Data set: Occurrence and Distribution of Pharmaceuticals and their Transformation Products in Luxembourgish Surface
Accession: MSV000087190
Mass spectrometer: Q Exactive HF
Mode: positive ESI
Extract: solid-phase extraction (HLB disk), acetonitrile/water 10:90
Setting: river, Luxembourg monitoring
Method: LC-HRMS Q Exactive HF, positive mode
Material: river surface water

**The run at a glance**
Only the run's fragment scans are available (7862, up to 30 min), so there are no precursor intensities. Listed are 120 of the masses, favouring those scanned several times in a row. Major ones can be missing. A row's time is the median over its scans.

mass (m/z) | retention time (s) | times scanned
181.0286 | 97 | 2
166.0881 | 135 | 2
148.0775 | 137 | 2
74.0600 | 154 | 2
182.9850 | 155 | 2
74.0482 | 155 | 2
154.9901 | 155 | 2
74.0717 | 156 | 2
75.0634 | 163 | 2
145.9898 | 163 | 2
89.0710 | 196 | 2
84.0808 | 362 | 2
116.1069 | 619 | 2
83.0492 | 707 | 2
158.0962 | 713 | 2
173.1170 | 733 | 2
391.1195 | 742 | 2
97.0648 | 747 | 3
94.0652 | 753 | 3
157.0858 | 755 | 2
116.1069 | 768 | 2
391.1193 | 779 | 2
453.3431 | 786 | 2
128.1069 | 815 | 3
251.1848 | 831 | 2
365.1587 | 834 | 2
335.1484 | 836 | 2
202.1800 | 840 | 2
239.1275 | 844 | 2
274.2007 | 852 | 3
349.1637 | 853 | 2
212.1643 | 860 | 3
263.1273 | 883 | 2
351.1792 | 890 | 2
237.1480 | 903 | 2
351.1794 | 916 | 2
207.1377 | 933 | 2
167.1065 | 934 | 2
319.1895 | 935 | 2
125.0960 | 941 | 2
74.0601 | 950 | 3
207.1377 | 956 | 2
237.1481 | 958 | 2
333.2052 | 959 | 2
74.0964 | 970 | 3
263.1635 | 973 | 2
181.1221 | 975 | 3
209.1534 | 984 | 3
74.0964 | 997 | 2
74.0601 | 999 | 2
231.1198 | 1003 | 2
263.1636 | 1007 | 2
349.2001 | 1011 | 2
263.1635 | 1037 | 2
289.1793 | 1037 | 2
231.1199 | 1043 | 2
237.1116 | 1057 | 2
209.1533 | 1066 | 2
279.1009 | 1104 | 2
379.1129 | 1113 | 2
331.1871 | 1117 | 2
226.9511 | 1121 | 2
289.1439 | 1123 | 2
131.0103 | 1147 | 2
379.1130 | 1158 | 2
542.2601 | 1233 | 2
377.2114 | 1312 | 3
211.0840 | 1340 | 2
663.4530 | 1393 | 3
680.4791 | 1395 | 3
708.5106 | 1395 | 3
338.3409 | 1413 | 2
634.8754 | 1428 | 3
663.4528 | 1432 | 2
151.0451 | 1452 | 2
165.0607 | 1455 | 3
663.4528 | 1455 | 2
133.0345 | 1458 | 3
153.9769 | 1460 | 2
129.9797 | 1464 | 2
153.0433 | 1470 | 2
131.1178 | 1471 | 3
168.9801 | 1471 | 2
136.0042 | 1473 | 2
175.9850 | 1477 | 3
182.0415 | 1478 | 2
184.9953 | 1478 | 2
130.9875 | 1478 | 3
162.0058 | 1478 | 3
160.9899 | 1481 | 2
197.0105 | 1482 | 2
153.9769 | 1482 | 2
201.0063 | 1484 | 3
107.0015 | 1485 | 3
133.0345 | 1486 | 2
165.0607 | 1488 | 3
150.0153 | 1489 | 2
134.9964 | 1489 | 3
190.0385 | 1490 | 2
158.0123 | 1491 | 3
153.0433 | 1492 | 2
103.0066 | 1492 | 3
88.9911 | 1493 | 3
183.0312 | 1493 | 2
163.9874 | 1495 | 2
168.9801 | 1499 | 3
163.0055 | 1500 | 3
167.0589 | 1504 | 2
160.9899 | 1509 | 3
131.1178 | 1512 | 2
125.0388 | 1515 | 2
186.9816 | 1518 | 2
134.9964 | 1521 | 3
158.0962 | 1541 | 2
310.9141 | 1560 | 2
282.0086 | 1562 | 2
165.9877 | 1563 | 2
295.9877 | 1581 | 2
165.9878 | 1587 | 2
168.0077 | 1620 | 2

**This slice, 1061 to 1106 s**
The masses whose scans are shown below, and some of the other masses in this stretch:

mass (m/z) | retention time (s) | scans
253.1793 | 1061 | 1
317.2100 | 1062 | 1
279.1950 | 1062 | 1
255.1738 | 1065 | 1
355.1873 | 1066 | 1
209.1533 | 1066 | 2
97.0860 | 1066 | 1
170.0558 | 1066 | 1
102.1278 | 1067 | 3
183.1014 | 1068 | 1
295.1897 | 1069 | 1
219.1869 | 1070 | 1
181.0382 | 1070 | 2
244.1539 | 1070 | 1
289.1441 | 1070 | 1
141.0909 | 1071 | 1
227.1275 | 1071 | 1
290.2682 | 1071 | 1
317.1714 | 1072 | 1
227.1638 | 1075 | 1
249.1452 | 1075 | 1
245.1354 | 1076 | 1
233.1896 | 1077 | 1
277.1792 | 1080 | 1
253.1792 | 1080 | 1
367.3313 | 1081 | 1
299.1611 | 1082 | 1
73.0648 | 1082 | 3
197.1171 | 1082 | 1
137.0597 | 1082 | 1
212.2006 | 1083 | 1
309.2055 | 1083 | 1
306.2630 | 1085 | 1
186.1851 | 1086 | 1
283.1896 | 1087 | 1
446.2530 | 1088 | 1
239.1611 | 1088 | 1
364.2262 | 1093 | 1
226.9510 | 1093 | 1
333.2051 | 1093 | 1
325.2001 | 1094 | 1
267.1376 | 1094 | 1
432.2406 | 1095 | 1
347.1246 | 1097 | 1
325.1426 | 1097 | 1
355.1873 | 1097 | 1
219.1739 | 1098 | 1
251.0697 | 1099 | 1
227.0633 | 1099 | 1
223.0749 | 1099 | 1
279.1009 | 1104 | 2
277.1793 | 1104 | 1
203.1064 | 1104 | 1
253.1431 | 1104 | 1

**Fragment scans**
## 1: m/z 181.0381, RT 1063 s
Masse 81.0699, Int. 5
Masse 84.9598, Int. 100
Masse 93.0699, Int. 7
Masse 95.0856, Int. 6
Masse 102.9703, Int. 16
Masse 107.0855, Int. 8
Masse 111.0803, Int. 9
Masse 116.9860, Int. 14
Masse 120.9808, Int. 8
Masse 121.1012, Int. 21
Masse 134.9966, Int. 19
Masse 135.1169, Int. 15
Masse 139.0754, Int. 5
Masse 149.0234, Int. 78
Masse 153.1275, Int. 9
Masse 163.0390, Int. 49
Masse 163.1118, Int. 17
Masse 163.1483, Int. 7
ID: Reads as calcium adduct ion (CaC4H13O5+).

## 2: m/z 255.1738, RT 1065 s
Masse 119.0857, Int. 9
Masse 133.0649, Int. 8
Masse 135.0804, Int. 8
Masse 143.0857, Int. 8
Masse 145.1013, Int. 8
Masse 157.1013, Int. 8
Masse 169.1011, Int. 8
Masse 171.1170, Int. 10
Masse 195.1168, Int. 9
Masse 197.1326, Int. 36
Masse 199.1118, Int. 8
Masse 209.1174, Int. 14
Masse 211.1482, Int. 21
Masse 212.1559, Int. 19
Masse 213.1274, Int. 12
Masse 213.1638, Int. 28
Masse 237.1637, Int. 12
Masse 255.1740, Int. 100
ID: Ion formula C18H23O+; adduct and structure open.
Annotated peaks: 119.0857 C9H11+ | 133.0649 C9H9O+ | 135.0804 C9H11O+ | 143.0857 C11H11+ | 145.1013 C11H13+ | 157.1013 C12H13+ (loss of C6H10O) | 169.1011 C13H13+ (loss of C5H10O) | 171.1170 C13H15+ (loss of C5H8O) | 195.1168 C15H15+ (loss of C3H8O) | 197.1326 C15H17+ (loss of C3H6O) | 199.1118 C14H15O+ (loss of C4H8) | 211.1482 C16H19+ (loss of C2H4O) | 212.1559 C16H20+• | 213.1274 C15H17O+ (loss of C3H6) | 213.1638 C16H21+ (loss of C2H2O) | 237.1637 C18H21+ (loss of H2O) | 255.1740 C18H23O+ (precursor)

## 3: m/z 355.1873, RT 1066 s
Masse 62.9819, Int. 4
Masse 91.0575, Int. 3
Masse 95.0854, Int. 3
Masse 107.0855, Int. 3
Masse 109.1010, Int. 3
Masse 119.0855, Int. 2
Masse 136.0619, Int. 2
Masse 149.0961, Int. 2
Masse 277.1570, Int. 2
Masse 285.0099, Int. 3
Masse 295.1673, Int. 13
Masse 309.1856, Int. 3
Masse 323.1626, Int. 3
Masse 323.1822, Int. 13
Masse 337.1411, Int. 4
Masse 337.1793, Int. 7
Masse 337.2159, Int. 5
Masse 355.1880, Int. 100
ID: C20H28NaO4+; most likely C20H28O4 as [M+Na]+. No structure assigned.

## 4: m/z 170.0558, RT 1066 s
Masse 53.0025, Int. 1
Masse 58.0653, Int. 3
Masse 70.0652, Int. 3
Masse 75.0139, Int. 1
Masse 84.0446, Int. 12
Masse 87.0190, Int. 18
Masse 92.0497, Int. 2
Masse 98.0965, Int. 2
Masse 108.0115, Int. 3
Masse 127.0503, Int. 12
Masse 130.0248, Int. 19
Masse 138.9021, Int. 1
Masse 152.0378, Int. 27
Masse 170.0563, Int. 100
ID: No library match. Formula: undetermined. Neutral losses: HNCO to 127.0503. Low-mass fragments fit 127.0503 C5H7N2O2+, 92.0497 C6H6N+, 84.0446 C4H6NO+, 70.0652 C4H8N+. Often a marker: 84.0446 (glutamate or glutamine fragment); isomers are possible.

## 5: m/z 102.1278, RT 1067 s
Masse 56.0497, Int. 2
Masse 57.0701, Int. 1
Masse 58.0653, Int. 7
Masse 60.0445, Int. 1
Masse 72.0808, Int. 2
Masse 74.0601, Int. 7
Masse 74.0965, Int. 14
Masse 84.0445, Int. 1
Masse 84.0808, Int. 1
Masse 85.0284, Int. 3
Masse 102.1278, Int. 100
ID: Tentatively Triethylamine, CCN(CC)CC (C6H15N, [M+H]+). Class: Organonitrogen compounds.
Ranked candidates for C6H15N [M+H]+: Triethylamine, CCN(CC)CC 56% | none of these 44%
Annotated peaks: 57.0701 C4H9+ (loss of C2H7N) | 58.0653 C3H8N+ (loss of C3H8) | 72.0808 C4H10N+ (loss of C2H6) | 74.0965 C4H12N+ (loss of C2H4) | 102.1278 C6H16N+ (precursor)

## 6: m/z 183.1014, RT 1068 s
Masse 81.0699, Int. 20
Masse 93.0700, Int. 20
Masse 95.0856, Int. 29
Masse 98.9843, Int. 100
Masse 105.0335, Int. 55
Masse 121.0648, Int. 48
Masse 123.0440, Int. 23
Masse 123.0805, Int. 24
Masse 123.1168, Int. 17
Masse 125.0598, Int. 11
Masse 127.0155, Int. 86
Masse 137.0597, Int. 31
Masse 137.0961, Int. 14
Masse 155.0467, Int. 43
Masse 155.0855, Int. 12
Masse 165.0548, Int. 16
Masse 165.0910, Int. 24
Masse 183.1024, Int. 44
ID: C10H15O3+; most likely C10H14O3 as [M+H]+. No structure assigned.
Annotated peaks: 81.0699 C6H9+ | 93.0700 C7H9+ (loss of C3H6O3) | 95.0856 C7H11+ (loss of C3H4O3) | 105.0335 C7H5O+ | 121.0648 C8H9O+ (loss of C2H6O2) | 123.0440 C7H7O2+ (loss of C3H8O) | 123.0805 C8H11O+ (loss of C2H4O2) | 125.0598 C7H9O2+ (loss of C3H6O) | 137.0597 C8H9O2+ (loss of C2H6O) | 137.0961 C9H13O+ (loss of CH2O2) | 165.0910 C10H13O2+ (loss of H2O) | 183.1024 C10H15O3+ (precursor)

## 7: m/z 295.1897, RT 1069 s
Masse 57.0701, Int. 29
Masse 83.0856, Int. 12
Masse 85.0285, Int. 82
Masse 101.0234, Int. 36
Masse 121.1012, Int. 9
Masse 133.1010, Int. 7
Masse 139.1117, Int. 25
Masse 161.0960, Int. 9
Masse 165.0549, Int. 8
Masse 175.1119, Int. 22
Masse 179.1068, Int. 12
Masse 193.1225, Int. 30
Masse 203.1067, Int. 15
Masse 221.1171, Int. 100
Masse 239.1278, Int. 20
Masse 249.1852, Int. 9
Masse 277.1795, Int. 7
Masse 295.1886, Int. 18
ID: C17H27O4+; most likely C17H26O4 as [M+H]+. No structure assigned.
Annotated peaks: 57.0701 C4H9+ | 83.0856 C6H11+ | 85.0285 C4H5O2+ | 101.0234 C4H5O3+ | 121.1012 C9H13+ | 133.1010 C10H13+ | 139.1117 C9H15O+ | 161.0960 C11H13O+ | 165.0549 C9H9O3+ | 175.1119 C12H15O+ | 179.1068 C11H15O2+ | 193.1225 C12H17O2+ | 221.1171 C13H17O3+ (loss of C4H10O) | 239.1278 C13H19O4+ (loss of C4H8) | 249.1852 C16H25O2+ (loss of CH2O2) | 277.1795 C17H25O3+ (loss of H2O) | 295.1886 C17H27O4+ (precursor)

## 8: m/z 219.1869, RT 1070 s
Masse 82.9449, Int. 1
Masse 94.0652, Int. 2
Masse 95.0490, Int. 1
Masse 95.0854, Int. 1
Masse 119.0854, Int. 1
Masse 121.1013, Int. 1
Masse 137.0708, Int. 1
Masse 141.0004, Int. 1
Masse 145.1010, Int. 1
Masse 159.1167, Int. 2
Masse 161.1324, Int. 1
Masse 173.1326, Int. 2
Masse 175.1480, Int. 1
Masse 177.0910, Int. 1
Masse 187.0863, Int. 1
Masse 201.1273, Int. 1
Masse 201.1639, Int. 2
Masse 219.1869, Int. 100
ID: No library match. Formula: undetermined. Low-mass fragments fit 173.1326 C13H17+, 161.1324 C12H17+, 159.1167 C12H15+, 145.1010 C11H13+, 121.1013 C9H13+, 119.0854 C9H11+, 95.0854 C7H11+, 94.0652 C6H8N+.

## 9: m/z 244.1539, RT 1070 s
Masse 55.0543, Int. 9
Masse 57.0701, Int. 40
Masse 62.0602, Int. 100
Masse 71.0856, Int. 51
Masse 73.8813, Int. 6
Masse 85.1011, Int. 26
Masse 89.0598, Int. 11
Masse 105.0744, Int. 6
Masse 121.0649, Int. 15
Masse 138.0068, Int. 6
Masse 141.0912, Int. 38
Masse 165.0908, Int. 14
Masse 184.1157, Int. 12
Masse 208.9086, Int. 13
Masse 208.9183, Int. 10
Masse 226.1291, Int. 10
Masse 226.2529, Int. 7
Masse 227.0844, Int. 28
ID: Tentative composition C12H22NO4+. Class: Phenol ethers. This scan alone may not settle the call.
Annotated peaks: 55.0543 C4H7+ | 57.0701 C4H9+ | 71.0856 C5H11+ | 85.1011 C6H13+ | 89.0598 C4H9O2+ | 121.0649 C8H9O+ | 141.0912 C8H13O2+ | 165.0908 C10H13O2+

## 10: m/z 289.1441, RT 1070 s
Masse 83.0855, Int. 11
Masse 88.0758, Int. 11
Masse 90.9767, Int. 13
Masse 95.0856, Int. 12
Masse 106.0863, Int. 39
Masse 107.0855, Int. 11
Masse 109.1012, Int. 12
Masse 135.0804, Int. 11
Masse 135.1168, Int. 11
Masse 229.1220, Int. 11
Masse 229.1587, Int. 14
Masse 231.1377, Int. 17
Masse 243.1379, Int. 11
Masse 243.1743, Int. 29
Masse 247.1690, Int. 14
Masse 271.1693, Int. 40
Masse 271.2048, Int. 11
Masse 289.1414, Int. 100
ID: Tentative composition C17H21O4+. This scan alone may not settle the call.
Annotated peaks: 83.0855 C6H11+ | 95.0856 C7H11+ | 107.0855 C8H11+ | 109.1012 C8H13+ | 135.0804 C9H11O+ | 135.1168 C10H15+ | 229.1220 C15H17O2+ (loss of C2H4O2) | 231.1377 C15H19O2+ (loss of C2H2O2) | 243.1379 C16H19O2+ (loss of CH2O2) | 289.1414 C17H21O4+ (precursor)

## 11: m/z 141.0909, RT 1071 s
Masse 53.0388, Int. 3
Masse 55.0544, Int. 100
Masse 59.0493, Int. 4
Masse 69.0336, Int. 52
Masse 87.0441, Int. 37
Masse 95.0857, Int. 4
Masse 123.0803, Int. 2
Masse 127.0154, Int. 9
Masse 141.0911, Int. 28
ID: Ion formula C8H13O2+; adduct and structure open.
Annotated peaks: 55.0544 C4H7+ (loss of C4H6O2) | 59.0493 C3H7O+ (loss of C5H6O) | 69.0336 C4H5O+ (loss of C4H8O) | 87.0441 C4H7O2+ (loss of C4H6) | 95.0857 C7H11+ (loss of CH2O2) | 141.0911 C8H13O2+ (precursor)

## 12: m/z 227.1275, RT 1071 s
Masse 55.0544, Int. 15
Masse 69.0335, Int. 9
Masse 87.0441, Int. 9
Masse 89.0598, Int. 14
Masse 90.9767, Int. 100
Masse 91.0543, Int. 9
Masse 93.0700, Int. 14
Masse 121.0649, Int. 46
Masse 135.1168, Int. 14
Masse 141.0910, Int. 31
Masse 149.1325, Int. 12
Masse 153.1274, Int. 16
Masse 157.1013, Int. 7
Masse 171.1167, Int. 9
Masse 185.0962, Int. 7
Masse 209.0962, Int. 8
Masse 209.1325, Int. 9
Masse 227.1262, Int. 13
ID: Ion formula C12H19O4+; adduct and structure open. This scan alone may not settle the call.
Annotated peaks: 55.0544 C4H7+ | 69.0335 C4H5O+ | 87.0441 C4H7O2+ | 89.0598 C4H9O2+ | 91.0543 C7H7+ | 93.0700 C7H9+ | 121.0649 C8H9O+ | 135.1168 C10H15+ (loss of C2H4O4) | 141.0910 C8H13O2+ (loss of C4H6O2) | 149.1325 C11H17+ (loss of CH2O4) | 153.1274 C10H17O+ (loss of C2H2O3) | 227.1262 C12H19O4+ (precursor)

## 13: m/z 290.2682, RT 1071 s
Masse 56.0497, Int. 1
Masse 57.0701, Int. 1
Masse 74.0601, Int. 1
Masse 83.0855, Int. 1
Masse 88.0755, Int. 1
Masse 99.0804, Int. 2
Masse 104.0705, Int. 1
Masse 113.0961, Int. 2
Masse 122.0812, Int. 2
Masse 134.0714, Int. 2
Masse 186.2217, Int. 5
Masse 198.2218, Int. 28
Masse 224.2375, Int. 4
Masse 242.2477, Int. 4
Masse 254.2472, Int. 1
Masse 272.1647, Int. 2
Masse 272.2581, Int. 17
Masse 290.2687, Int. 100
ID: [M+H]+ of C16H35NO3; a weak lead is 2-(dodecylamino)-2-(hydroxymethyl)propane-1,3-diol, CCCCCCCCCCCCNC(CO)(CO)CO or something close to it. Class: Organonitrogen compounds.
Annotated peaks: 83.0855 C6H11+ | 99.0804 C6H11O+ | 113.0961 C7H13O+ | 122.0812 C4H12NO3+ | 186.2217 C12H28N+ | 198.2218 C13H28N+ (loss of C3H8O3) | 224.2375 C15H30N+ | 242.2477 C15H32NO+ (loss of CH4O2) | 272.2581 C16H34NO2+ (loss of H2O) | 290.2687 C16H36NO3+ (precursor)

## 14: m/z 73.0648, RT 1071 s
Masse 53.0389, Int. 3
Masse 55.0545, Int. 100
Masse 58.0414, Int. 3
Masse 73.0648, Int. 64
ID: C4H9O+; most likely C4H8O as [M+H]+. No structure assigned. Class: Organooxygen compounds.
Ranked candidates for C4H8O [M+H]+: Butanone, CCC(C)=O 47% | 2-methylpropanal, CC(C)C=O 11% | none of these 42%
Annotated peaks: 55.0545 C4H7+ (loss of H2O) | 73.0648 C4H9O+ (precursor)

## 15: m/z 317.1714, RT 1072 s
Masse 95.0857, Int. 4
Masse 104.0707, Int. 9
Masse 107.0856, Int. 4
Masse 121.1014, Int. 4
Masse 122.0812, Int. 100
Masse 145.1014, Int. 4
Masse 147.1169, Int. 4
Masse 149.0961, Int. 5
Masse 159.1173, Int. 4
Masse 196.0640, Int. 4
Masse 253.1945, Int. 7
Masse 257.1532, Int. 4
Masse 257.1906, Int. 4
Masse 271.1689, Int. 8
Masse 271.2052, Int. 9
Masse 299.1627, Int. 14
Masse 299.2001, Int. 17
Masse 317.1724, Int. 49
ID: Appears at about the same time as scan 7, and together they fit one molecule, C17H26O4, as [M+H]+ there and [M+Na]+ here. That would make the ion C17H26NaO4+.

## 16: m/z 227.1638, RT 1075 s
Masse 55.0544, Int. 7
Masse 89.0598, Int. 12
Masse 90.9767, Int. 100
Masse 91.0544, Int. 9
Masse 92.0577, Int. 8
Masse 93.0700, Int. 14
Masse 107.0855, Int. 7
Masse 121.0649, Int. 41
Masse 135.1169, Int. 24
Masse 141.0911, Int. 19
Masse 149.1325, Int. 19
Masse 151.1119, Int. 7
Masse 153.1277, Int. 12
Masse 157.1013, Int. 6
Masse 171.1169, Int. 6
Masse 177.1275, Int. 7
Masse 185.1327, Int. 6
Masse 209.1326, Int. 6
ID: C13H23O3+; most likely C13H22O3 as [M+H]+. No structure assigned.
Ranked candidates for C13H22O3 [M+H]+: Methyl dihydrojasmonate, CCCCCC1C(=O)CCC1CC(=O)OC 13% | none of these 87%
Annotated peaks: 55.0544 C4H7+ | 91.0544 C7H7+ | 93.0700 C7H9+ | 107.0855 C8H11+ | 121.0649 C8H9O+ | 135.1169 C10H15+ (loss of C3H8O3) | 141.0911 C8H13O2+ (loss of C5H10O) | 149.1325 C11H17+ (loss of C2H6O3) | 151.1119 C10H15O+ (loss of C3H8O2) | 153.1277 C10H17O+ (loss of C3H6O2) | 157.1013 C12H13+ | 177.1275 C12H17O+

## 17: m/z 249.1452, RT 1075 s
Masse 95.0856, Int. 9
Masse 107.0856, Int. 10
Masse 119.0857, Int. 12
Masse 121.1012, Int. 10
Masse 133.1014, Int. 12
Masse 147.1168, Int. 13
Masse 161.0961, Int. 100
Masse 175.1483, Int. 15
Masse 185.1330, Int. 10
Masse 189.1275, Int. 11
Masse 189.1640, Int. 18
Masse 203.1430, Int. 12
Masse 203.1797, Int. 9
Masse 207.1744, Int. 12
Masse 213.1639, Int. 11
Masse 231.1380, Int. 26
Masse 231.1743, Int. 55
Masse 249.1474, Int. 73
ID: Tentative composition C13H22NaO3+.
Annotated peaks: 95.0856 C7H11+ | 107.0856 C8H11+ | 119.0857 C9H11+ | 121.1012 C9H13+ | 133.1014 C10H13+ | 147.1168 C11H15+ | 161.0961 C11H13O+ | 175.1483 C13H19+ | 189.1275 C13H17O+ | 249.1474 C13H22NaO3+ (precursor)

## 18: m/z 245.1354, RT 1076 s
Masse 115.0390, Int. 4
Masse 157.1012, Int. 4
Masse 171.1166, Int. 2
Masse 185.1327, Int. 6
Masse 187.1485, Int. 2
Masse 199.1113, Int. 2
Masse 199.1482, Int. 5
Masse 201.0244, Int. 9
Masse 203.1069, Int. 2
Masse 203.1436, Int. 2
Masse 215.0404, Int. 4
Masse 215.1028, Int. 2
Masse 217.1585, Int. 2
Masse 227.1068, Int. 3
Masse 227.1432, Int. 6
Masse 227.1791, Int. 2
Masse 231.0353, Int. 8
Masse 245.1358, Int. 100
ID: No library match. Formula: undetermined. Low-mass fragments fit 171.1166 C13H15+, 157.1012 C12H13+.

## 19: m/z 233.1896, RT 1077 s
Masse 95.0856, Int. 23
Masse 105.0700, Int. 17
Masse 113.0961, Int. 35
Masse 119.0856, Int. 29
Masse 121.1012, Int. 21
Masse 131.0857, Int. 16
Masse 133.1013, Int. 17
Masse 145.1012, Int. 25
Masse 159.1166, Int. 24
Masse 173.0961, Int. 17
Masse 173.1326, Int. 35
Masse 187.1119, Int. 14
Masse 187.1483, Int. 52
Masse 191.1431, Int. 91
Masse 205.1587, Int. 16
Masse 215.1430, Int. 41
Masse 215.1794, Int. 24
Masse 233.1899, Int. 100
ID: Ion formula C16H25O+; adduct and structure open.
Annotated peaks: 95.0856 C7H11+ | 105.0700 C8H9+ | 113.0961 C7H13O+ | 119.0856 C9H11+ | 121.1012 C9H13+ | 131.0857 C10H11+ | 133.1013 C10H13+ | 145.1012 C11H13+ (loss of C5H12O) | 159.1166 C12H15+ (loss of C4H10O) | 173.1326 C13H17+ (loss of C3H8O) | 187.1483 C14H19+ (loss of C2H6O) | 191.1431 C13H19O+ (loss of C3H6) | 205.1587 C14H21O+ (loss of C2H4) | 215.1794 C16H23+ (loss of H2O) | 233.1899 C16H25O+ (precursor)

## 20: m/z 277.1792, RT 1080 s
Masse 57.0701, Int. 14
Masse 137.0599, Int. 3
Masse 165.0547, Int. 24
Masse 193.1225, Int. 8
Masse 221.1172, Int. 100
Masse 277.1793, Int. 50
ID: Ion formula C17H25O3+; adduct and structure open.
Annotated peaks: 57.0701 C4H9+ | 165.0547 C9H9O3+ | 193.1225 C12H17O2+ (loss of C5H8O) | 221.1172 C13H17O3+ (loss of C4H8) | 277.1793 C17H25O3+ (precursor)

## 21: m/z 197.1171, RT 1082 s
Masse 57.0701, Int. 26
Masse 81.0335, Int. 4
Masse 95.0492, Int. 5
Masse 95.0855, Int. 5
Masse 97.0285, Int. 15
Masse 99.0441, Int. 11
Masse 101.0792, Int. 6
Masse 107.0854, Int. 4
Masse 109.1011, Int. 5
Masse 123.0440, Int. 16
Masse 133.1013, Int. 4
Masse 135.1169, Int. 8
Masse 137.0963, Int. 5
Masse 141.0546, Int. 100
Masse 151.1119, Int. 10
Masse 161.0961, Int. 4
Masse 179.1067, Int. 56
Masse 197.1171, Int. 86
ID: Ion formula C11H17O3+; adduct and structure open.
Annotated peaks: 57.0701 C4H9+ | 81.0335 C5H5O+ | 95.0492 C6H7O+ | 95.0855 C7H11+ | 97.0285 C5H5O2+ | 99.0441 C5H7O2+ (loss of C6H10O) | 107.0854 C8H11+ (loss of C3H6O3) | 109.1011 C8H13+ (loss of C3H4O3) | 123.0440 C7H7O2+ (loss of C4H10O) | 135.1169 C10H15+ (loss of CH2O3) | 137.0963 C9H13O+ (loss of C2H4O2) | 141.0546 C7H9O3+ (loss of C4H8) | 151.1119 C10H15O+ (loss of CH2O2) | 179.1067 C11H15O2+ (loss of H2O) | 197.1171 C11H17O3+ (precursor)

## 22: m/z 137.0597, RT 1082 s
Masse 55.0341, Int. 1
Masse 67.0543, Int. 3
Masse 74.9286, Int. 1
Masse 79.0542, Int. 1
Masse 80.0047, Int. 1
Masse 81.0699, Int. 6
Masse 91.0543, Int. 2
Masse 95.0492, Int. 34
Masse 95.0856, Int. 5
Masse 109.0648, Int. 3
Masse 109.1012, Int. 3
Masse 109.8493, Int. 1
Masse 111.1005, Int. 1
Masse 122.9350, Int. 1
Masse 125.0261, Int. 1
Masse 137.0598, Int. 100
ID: C8H9O2+; most likely C8H8O2 as [M+H]+. No structure assigned.
Annotated peaks: 67.0543 C5H7+ (loss of C3H2O2) | 81.0699 C6H9+ (loss of C2O2) | 91.0543 C7H7+ (loss of CH2O2) | 95.0492 C6H7O+ (loss of C2H2O) | 109.0648 C7H9O+ (loss of CO) | 137.0598 C8H9O2+ (precursor)

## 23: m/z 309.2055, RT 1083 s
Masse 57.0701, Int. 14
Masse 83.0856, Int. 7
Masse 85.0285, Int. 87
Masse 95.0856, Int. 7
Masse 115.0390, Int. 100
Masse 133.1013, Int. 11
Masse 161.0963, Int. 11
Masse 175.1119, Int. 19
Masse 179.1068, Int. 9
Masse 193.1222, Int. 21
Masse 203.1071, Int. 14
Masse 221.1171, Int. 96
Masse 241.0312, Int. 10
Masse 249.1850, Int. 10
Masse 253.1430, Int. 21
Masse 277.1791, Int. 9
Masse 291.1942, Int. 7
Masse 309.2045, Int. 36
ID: Ion formula C18H29O4+; adduct and structure open.
Annotated peaks: 57.0701 C4H9+ | 83.0856 C6H11+ | 85.0285 C4H5O2+ | 95.0856 C7H11+ | 115.0390 C5H7O3+ | 133.1013 C10H13+ | 161.0963 C11H13O+ | 175.1119 C12H15O+ | 179.1068 C11H15O2+ | 193.1222 C12H17O2+ | 221.1171 C13H17O3+ (loss of C5H12O) | 249.1850 C16H25O2+ (loss of C2H4O2) | 253.1430 C14H21O4+ (loss of C4H8) | 277.1791 C17H25O3+ (loss of CH4O) | 309.2045 C18H29O4+ (precursor)

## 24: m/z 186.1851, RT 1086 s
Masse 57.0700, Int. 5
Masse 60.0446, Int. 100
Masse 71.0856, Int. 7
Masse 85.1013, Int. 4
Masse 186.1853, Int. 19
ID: C11H24NO+; most likely C11H23NO as [M+H]+. No structure assigned.
Annotated peaks: 57.0700 C4H9+ | 60.0446 C2H6NO+ | 71.0856 C5H11+ | 186.1853 C11H24NO+ (precursor)

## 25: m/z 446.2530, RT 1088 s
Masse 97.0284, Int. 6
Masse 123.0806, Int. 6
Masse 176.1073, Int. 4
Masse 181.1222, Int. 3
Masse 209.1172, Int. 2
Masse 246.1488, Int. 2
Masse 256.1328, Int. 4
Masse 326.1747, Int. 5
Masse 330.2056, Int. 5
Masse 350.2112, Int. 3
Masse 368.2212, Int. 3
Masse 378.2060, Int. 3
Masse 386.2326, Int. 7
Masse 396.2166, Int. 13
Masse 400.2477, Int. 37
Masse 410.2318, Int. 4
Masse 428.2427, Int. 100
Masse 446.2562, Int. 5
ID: C25H36NO6+; most likely C25H35NO6 as [M+H]+. No structure assigned.
Annotated peaks: 97.0284 C5H5O2+ | 123.0806 C8H11O+ | 326.1747 C20H24NO3+ | 330.2056 C20H28NO3+ | 386.2326 C23H32NO4+ (loss of C2H4O2) | 396.2166 C24H30NO4+ | 400.2477 C24H34NO4+ (loss of CH2O2) | 428.2427 C25H34NO5+ (loss of H2O) | 446.2562 C25H36NO6+ (precursor)

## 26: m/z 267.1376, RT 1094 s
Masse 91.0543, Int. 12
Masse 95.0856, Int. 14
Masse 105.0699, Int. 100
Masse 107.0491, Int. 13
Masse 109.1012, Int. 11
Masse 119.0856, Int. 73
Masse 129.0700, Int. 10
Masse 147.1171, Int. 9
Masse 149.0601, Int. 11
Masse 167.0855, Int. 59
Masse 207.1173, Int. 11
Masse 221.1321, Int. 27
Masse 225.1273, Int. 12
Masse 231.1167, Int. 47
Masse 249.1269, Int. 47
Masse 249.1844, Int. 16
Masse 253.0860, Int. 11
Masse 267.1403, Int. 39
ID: Tentative composition C18H19O2+.
Annotated peaks: 91.0543 C7H7+ | 95.0856 C7H11+ | 105.0699 C8H9+ | 107.0491 C7H7O+ | 109.1012 C8H13+ | 119.0856 C9H11+ | 129.0700 C10H9+ | 147.1171 C11H15+ | 149.0601 C9H9O2+ | 167.0855 C13H11+ | 207.1173 C16H15+ (loss of C2H4O2) | 221.1321 C17H17+ (loss of CH2O2) | 225.1273 C16H17O+ (loss of C2H2O) | 231.1167 C18H15+ (loss of 2 H2O) | 249.1269 C18H17O+ (loss of H2O) | 267.1403 C18H19O2+ (precursor)

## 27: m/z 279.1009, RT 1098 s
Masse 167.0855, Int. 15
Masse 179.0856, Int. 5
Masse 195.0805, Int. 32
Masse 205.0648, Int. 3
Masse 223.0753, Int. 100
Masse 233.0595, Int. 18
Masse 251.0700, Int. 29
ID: C18H15O3+; most likely C18H14O3 as [M+H]+. No structure assigned.
Ranked candidates for C18H14O3 [M+H]+: 2-ethoxy-3-phenylnaphthalene-1,4-dione, CCOC1=C(c2ccccc2)C(=O)c2ccccc2C1=O 34% | 2-ethoxy-6-phenylnaphthalene-1,4-dione, CCOC1=CC(=O)c2cc(-c3ccccc3)ccc2C1=O 12% | 2-(4-ethoxyphenyl)naphthalene-1,4-dione, CCOc1ccc(C2=CC(=O)c3ccccc3C2=O)cc1 5% | 2-ethoxy-5-phenylnaphthalene-1,4-dione, CCOC1=CC(=O)c2c(cccc2-c2ccccc2)C1=O 3% | none of these 46%
Annotated peaks: 167.0855 C13H11+ | 179.0856 C14H11+ | 195.0805 C14H11O+ (loss of C4H4O2) | 223.0753 C15H11O2+ (loss of C3H4O) | 233.0595 C16H9O2+ (loss of C2H6O) | 251.0700 C16H11O3+ (loss of C2H4)

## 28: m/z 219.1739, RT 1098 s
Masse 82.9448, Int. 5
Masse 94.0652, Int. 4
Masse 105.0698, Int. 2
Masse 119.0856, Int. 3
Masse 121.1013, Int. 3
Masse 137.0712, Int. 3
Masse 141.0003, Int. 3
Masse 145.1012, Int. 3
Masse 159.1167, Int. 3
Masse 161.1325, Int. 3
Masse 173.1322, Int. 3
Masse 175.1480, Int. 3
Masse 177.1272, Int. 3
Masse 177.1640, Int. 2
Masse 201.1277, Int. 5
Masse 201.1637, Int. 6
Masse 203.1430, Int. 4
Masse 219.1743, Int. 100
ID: Ion formula C15H23O+; adduct and structure open.
Annotated peaks: 105.0698 C8H9+ | 119.0856 C9H11+ | 121.1013 C9H13+ (loss of C6H10O) | 145.1012 C11H13+ (loss of C4H10O) | 159.1167 C12H15+ (loss of C3H8O) | 161.1325 C12H17+ (loss of C3H6O) | 173.1322 C13H17+ (loss of C2H6O) | 175.1480 C13H19+ (loss of C2H4O) | 177.1272 C12H17O+ (loss of C3H6) | 177.1640 C13H21+ (loss of C2H2O) | 201.1637 C15H21+ (loss of H2O) | 203.1430 C14H19O+ (loss of CH4) | 219.1743 C15H23O+ (precursor)

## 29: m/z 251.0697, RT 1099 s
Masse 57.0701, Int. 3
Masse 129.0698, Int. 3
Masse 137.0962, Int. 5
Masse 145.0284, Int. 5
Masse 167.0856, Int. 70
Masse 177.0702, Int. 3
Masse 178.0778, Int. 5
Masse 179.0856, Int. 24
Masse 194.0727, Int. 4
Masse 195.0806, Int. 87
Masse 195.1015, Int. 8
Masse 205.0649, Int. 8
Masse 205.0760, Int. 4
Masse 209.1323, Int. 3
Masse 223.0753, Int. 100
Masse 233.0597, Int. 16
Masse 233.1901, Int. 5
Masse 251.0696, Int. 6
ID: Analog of 1-Hydroxyanthraquinone (O=C1c2ccccc2C(=O)c2c(O)cccc21); mass difference +26.0157, +C2H2. Likely C16H10O3, observed as [M+H]+. The formula is firmer than the structure.
Annotated peaks: 167.0856 C13H11+ (loss of C3O3) | 177.0702 C14H9+ (loss of C2H2O3) | 179.0856 C14H11+ (loss of C2O3) | 195.0806 C14H11O+ (loss of C2O2) | 205.0649 C15H9O+ (loss of CH2O2) | 223.0753 C15H11O2+ (loss of CO) | 233.0597 C16H9O2+ (loss of H2O) | 251.0696 C16H11O3+ (precursor)

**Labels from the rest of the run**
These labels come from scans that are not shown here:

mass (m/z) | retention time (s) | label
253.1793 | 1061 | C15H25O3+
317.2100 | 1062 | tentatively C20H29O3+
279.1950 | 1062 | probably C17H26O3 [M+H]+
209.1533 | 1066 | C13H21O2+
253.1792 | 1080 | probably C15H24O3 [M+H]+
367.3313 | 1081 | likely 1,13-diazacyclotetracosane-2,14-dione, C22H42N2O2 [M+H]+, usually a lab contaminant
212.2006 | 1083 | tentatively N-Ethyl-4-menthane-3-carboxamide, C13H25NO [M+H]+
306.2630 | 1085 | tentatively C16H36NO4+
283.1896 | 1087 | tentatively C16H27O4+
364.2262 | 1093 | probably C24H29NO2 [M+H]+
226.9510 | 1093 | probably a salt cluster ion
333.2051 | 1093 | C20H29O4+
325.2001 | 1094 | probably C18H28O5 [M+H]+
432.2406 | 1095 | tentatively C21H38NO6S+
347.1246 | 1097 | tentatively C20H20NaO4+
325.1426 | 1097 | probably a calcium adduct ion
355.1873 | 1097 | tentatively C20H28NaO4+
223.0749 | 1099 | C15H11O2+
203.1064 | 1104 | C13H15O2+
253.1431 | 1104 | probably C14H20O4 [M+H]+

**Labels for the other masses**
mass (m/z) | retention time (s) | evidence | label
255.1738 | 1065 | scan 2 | C18H23O+
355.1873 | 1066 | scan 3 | probably C20H28O4 [M+Na]+
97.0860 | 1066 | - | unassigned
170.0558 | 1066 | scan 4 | unassigned
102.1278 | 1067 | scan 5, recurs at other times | tentatively Triethylamine, C6H15N [M+H]+, usually a lab contaminant (perhaps background, or a peak's tail)
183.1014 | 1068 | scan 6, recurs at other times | probably C10H14O3 [M+H]+ (perhaps background, or a peak's tail)
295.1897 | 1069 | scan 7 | probably C17H26O4 [M+H]+
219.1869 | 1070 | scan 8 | unassigned
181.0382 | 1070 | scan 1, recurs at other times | probably a calcium adduct ion (perhaps background, or a peak's tail)
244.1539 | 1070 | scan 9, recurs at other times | tentatively C12H22NO4+ (perhaps background, or a peak's tail)
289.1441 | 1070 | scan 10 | tentatively C17H21O4+
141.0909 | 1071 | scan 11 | C8H13O2+
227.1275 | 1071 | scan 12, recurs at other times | probably C12H19O4+ (perhaps background, or a peak's tail)
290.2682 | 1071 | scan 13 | tentatively 2-(dodecylamino)-2-(hydroxymethyl)propane-1,3-diol or an isomer, C16H35NO3 [M+H]+, usually a lab contaminant
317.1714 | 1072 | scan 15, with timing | probably [M+Na]+ of the molecule that gives 295.1897 (C17H26O4)
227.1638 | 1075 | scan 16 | probably C13H22O3 [M+H]+
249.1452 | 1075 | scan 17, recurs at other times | tentatively C13H22NaO3+ (perhaps background, or a peak's tail)
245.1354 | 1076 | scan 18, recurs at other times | unassigned (perhaps background, or a peak's tail)
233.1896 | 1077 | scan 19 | C16H25O+
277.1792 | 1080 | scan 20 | C17H25O3+
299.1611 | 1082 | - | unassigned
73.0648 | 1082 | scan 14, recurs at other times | probably C4H8O [M+H]+ (perhaps background, or a peak's tail)
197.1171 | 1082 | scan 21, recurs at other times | C11H17O3+ (perhaps background, or a peak's tail)
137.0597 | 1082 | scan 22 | probably C8H8O2 [M+H]+
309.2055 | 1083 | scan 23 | C18H29O4+
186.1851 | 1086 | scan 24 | probably C11H23NO [M+H]+
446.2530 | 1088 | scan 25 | probably C25H35NO6 [M+H]+
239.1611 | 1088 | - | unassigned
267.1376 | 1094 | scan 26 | tentatively C18H19O2+
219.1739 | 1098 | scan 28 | C15H23O+
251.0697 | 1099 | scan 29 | probably C16H10O3 [M+H]+
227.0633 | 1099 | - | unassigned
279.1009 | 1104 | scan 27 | probably C18H14O3 [M+H]+
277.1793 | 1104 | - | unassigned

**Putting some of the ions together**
- At 1069 s, 2 masses probably come from one molecule, C17H26O4: 295.1897 [M+H]+ and 317.1714 [M+Na]+.